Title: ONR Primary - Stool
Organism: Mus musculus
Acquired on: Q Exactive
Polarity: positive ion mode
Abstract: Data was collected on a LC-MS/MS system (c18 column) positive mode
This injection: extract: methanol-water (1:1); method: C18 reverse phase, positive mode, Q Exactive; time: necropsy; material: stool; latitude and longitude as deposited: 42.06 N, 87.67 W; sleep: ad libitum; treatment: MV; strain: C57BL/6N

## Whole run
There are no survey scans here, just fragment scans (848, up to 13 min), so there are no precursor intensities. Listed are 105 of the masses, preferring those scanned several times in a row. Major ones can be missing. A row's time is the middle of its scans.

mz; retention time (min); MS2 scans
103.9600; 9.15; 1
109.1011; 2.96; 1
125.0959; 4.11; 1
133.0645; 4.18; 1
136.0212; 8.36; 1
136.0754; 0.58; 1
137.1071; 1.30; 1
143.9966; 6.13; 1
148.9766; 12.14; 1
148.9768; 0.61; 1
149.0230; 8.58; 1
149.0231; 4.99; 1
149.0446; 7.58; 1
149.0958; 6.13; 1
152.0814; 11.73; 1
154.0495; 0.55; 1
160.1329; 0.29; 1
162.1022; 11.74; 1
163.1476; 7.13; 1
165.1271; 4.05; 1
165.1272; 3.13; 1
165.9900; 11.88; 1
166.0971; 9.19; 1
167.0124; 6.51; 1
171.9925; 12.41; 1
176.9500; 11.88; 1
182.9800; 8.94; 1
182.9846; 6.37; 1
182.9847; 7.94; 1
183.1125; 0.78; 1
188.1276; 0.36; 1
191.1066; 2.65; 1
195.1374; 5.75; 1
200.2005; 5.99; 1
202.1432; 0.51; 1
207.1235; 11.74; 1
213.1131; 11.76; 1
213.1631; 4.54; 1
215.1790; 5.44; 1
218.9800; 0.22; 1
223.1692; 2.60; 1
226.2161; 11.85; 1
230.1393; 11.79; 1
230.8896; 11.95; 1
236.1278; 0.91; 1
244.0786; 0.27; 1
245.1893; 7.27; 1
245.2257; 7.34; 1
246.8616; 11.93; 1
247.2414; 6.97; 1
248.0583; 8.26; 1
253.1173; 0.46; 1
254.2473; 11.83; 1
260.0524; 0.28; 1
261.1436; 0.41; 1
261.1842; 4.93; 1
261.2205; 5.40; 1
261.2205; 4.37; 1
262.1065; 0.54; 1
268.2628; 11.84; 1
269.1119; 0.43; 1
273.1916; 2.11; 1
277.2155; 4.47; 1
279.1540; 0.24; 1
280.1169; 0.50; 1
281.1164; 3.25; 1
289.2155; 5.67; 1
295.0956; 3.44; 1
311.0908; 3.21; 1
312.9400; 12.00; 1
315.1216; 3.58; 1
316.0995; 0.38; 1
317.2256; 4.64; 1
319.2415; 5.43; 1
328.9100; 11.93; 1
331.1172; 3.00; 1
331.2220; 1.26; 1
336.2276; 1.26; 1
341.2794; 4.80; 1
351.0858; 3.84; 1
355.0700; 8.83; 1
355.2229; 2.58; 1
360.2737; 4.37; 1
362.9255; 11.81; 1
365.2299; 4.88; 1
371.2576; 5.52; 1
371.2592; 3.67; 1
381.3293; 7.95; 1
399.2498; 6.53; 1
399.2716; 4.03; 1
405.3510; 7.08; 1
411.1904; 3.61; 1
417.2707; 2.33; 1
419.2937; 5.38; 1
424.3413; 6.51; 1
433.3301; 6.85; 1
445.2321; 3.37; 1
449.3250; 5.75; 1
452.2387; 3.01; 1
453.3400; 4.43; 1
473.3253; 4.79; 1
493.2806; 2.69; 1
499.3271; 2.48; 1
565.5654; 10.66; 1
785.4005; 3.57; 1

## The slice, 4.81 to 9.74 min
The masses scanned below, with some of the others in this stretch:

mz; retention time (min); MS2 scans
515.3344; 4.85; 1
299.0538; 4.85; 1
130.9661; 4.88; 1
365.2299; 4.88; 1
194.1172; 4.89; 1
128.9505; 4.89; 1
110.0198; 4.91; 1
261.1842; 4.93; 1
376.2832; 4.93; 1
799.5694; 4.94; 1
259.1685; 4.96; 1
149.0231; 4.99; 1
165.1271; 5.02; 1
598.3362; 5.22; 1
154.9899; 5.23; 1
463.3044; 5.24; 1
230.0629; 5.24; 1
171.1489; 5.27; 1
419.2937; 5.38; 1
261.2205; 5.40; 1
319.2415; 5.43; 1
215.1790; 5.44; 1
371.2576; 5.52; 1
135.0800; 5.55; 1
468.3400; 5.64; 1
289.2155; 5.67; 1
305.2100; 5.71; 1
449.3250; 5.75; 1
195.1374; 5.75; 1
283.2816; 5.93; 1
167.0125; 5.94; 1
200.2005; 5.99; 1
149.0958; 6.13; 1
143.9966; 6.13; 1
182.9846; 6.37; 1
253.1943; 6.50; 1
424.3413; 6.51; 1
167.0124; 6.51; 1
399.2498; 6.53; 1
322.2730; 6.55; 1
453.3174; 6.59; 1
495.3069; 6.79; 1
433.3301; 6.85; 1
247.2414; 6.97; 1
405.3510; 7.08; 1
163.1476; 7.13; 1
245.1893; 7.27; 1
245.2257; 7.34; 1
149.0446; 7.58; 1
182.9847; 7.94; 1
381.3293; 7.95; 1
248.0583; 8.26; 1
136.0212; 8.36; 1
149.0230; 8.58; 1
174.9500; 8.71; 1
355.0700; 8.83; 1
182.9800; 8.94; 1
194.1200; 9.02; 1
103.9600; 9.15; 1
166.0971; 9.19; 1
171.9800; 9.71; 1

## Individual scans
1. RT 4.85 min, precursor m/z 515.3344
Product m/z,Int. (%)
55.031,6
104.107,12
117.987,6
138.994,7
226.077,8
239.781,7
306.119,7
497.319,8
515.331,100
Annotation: Ion formula probably C29H48NaO6+. This scan alone may not settle the call.

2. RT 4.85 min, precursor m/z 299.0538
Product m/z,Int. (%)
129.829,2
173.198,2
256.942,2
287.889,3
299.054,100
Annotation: Reads as inorganic or metal-containing ion.

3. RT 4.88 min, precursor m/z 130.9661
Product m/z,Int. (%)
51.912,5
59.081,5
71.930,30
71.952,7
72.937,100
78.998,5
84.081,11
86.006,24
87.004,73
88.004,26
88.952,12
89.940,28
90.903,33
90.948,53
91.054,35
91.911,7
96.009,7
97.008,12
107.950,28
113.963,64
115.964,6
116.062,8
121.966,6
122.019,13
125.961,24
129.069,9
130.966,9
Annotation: Reads as inorganic or metal-containing ion.

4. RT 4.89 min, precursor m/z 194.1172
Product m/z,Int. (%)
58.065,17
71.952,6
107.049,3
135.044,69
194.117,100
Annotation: [M]+ of C11H16NO2; a weak lead is (4-carboxyphenyl)methyl-trimethylazanium, C[N+](C)(C)Cc1ccc(C(=O)O)cc1 or something close to it.
Candidates for C11H16NO2 [M]+, with the chance of each: (4-carboxyphenyl)methyl-trimethylazanium, C[N+](C)(C)Cc1ccc(C(=O)O)cc1 (49%); (3-carboxyphenyl)methyl-trimethylazanium, C[N+](C)(C)Cc1cccc(C(=O)O)c1 (6%); not listed (45%)
Peak assignments: 58.065: C3H8N+; 107.049: C7H7O+ (C4H9NO lost); 135.044: C8H7O2+ (C3H9N lost); 194.117: precursor

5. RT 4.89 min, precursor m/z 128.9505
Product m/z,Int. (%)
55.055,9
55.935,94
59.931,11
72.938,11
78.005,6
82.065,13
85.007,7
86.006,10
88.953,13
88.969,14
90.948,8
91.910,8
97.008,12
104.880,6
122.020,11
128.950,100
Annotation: Reads as inorganic or metal-containing ion.

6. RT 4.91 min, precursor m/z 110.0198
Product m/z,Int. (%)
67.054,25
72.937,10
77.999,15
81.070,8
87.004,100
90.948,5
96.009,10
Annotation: No formula scored well. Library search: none.

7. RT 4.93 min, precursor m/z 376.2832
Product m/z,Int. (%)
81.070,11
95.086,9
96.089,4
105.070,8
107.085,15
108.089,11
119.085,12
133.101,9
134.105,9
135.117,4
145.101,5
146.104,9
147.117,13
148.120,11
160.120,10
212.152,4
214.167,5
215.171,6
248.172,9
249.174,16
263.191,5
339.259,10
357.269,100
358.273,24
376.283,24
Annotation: Ion formula probably C23H38NO3+. This scan alone may not settle the call.

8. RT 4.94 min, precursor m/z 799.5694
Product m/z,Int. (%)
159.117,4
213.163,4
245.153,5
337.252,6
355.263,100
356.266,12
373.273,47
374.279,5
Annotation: Ion formula probably C48H79O9+. Another ion of the same compound would help confirm this.
Peak assignments: 159.117: C12H15+; 213.163: C16H21+; 245.153: C16H21O2+; 337.252: C24H33O+; 355.263: C24H35O2+; 373.273: C24H37O3+

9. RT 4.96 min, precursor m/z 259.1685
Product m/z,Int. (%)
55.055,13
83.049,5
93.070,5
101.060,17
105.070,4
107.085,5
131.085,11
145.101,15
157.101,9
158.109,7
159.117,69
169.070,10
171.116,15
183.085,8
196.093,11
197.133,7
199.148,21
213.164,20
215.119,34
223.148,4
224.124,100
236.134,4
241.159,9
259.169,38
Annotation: The ion is C17H23O2+.
Peak assignments: 55.055: C4H7+; 83.049: C5H7O+; 93.070: C7H9+; 101.060: C5H9O2+; 105.070: C8H9+; 107.085: C8H11+; 131.085: C10H11+; 145.101: C11H13+; 157.101: C12H13+; 159.117: C12H15+; 171.116: C13H15+ (C4H8O2 lost); 197.133: C15H17+ (C2H6O2 lost); 199.148: C15H19+ (C2H4O2 lost); 213.164: C16H21+ (CH2O2 lost); 223.148: C17H19+ (2 H2O lost); 241.159: C17H21O+ (H2O lost); 259.169: precursor

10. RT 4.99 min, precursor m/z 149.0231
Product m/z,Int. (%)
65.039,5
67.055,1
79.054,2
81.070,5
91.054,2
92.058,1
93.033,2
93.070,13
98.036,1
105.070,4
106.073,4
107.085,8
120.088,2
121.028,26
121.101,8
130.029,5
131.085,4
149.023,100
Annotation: The ion is C8H5O3+.

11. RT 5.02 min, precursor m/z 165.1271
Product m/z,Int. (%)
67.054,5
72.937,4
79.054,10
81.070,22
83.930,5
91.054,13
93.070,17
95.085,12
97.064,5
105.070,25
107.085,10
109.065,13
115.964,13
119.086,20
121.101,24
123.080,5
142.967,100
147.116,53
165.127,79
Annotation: The ion is C11H17O+.
Peak assignments: 67.054: C5H7+ (C6H10O lost); 79.054: C6H7+ (C5H10O lost); 81.070: C6H9+ (C5H8O lost); 91.054: C7H7+ (C4H10O lost); 93.070: C7H9+ (C4H8O lost); 95.085: C7H11+ (C4H6O lost); 97.064: C6H9O+ (C5H8 lost); 105.070: C8H9+ (C3H8O lost); 107.085: C8H11+ (C3H6O lost); 109.065: C7H9O+ (C4H8 lost); 119.086: C9H11+ (C2H6O lost); 121.101: C9H13+ (C2H4O lost); 123.080: C8H11O+ (C3H6 lost); 147.116: C11H15+ (H2O lost); 165.127: precursor

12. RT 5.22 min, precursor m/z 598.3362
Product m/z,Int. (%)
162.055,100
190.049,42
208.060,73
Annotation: Formula candidates: C34H48NO8+, score 0.60. If C34H48NO8+: peaks explained: 208.060 C10H10NO4+, 190.049 C10H8NO3+, 162.055 C9H8NO2+. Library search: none.

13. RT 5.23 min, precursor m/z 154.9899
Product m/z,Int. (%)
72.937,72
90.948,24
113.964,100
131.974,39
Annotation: Reads as inorganic or metal-containing ion.

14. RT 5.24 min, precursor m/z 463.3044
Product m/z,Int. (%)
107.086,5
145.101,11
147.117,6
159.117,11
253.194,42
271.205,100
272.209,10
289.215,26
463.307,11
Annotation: Ion C27H43O6+, likely [M+H]+ of C27H42O6; structure open.
Peak assignments: 107.086: C8H11+; 145.101: C11H13+; 147.117: C11H15+; 159.117: C12H15+; 253.194: C19H25+; 271.205: C19H27O+; 289.215: C19H29O2+; 463.307: precursor

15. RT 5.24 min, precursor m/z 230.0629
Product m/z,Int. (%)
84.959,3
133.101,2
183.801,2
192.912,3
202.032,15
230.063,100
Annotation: Neutral losses: C2H4 to 202.032. Formula candidates: C13H12NOS+, score 0.17. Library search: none.

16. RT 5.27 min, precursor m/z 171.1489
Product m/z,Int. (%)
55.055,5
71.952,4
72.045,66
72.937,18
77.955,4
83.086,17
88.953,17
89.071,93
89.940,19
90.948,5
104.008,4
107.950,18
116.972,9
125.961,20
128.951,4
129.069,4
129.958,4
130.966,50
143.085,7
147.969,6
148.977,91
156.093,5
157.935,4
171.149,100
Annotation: Tentatively 3-Cyclohexyl-1,1-dimethylurea, CN(C)C(=O)NC1CCCCC1 (C9H18N2O, [M+H]+).

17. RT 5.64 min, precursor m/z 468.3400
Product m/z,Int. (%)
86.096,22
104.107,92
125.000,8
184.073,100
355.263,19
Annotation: Low-mass fragments fit 104.107 C5H14NO+, 86.096 C5H12N+. Commonly read as 104.107 (choline), though other structures fit. No formula scored well. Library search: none.

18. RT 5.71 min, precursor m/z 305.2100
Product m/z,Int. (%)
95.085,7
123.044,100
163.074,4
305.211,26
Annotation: Ion formula probably C19H29O3+.
Peak assignments: 95.085: C7H11+; 123.044: C7H7O2+; 163.074: C10H11O2+; 305.211: precursor

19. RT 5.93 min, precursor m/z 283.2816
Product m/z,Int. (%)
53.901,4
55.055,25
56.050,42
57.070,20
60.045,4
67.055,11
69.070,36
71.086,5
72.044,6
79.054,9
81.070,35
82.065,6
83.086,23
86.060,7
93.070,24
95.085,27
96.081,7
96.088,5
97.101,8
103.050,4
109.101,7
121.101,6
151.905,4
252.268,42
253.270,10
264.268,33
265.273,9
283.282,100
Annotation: Low-mass fragments fit 83.086 C6H11+, 82.065 C5H8N+, 81.070 C6H9+, 79.054 C6H7+, 72.044 C3H6NO+, 71.086 C5H11+, 69.070 C5H9+, 67.055 C5H7+, 60.045 C2H6NO+, 57.070 C4H9+, 56.050 C3H6N+, 55.055 C4H7+. No formula scored well. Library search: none.

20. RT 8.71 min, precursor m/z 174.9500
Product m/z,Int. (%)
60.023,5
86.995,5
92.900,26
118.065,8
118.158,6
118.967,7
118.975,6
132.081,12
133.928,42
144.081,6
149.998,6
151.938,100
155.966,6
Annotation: Reads as inorganic or metal-containing ion.

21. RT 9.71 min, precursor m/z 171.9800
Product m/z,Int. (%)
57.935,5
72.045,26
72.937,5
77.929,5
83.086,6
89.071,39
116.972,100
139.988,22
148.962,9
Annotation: No formula scored well. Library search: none.

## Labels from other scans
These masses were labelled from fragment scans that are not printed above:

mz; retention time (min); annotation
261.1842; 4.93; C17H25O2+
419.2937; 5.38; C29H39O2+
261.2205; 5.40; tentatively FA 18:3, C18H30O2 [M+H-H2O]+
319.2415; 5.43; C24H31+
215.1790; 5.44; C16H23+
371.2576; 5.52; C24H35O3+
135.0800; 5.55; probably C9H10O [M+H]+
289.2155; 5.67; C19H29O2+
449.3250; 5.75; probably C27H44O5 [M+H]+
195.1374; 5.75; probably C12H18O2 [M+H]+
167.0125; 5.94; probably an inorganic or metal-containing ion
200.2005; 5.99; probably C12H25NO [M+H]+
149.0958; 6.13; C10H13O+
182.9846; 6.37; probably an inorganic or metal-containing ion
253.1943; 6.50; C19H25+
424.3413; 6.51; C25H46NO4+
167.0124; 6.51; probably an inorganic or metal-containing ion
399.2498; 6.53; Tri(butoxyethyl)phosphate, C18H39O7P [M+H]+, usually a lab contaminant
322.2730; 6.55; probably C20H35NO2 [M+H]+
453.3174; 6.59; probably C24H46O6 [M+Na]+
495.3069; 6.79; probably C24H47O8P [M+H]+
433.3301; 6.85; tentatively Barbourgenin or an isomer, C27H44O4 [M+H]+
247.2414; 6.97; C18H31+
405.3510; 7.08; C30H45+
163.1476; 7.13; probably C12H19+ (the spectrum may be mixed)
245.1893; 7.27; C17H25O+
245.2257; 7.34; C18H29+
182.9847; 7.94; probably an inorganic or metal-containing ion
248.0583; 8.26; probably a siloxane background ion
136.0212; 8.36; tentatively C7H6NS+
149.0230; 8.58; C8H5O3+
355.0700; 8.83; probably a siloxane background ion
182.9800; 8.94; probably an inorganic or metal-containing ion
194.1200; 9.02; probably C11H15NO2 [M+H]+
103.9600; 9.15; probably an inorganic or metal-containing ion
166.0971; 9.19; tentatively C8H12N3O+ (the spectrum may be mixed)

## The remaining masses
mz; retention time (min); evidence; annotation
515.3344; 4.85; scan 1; tentatively C29H48NaO6+
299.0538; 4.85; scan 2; probably an inorganic or metal-containing ion
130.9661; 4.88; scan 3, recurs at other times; probably an inorganic or metal-containing ion (perhaps background, or a peak's tail)
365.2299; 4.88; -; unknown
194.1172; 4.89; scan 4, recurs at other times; tentatively (4-carboxyphenyl)methyl-trimethylazanium or an isomer, C11H16NO2 [M]+, usually a lab contaminant (perhaps background, or a peak's tail)
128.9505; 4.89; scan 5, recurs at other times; probably an inorganic or metal-containing ion (perhaps background, or a peak's tail)
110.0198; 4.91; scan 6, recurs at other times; unknown (perhaps background, or a peak's tail)
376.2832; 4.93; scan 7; tentatively C23H38NO3+
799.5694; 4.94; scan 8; tentatively C48H79O9+
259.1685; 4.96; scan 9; C17H23O2+
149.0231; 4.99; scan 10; probably C8H5O3+
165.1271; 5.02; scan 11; C11H17O+
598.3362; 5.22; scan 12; unknown
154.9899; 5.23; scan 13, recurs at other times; probably an inorganic or metal-containing ion (perhaps background, or a peak's tail)
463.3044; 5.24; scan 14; probably C27H42O6 [M+H]+
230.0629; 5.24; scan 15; unknown
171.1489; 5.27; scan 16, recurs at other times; tentatively 3-Cyclohexyl-1,1-dimethylurea, C9H18N2O [M+H]+ (perhaps background, or a peak's tail)
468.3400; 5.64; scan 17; unknown
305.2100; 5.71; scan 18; tentatively C19H29O3+
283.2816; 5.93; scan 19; unknown
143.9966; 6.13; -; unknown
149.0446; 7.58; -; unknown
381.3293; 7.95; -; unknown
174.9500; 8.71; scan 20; probably an inorganic or metal-containing ion
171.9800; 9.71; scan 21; unknown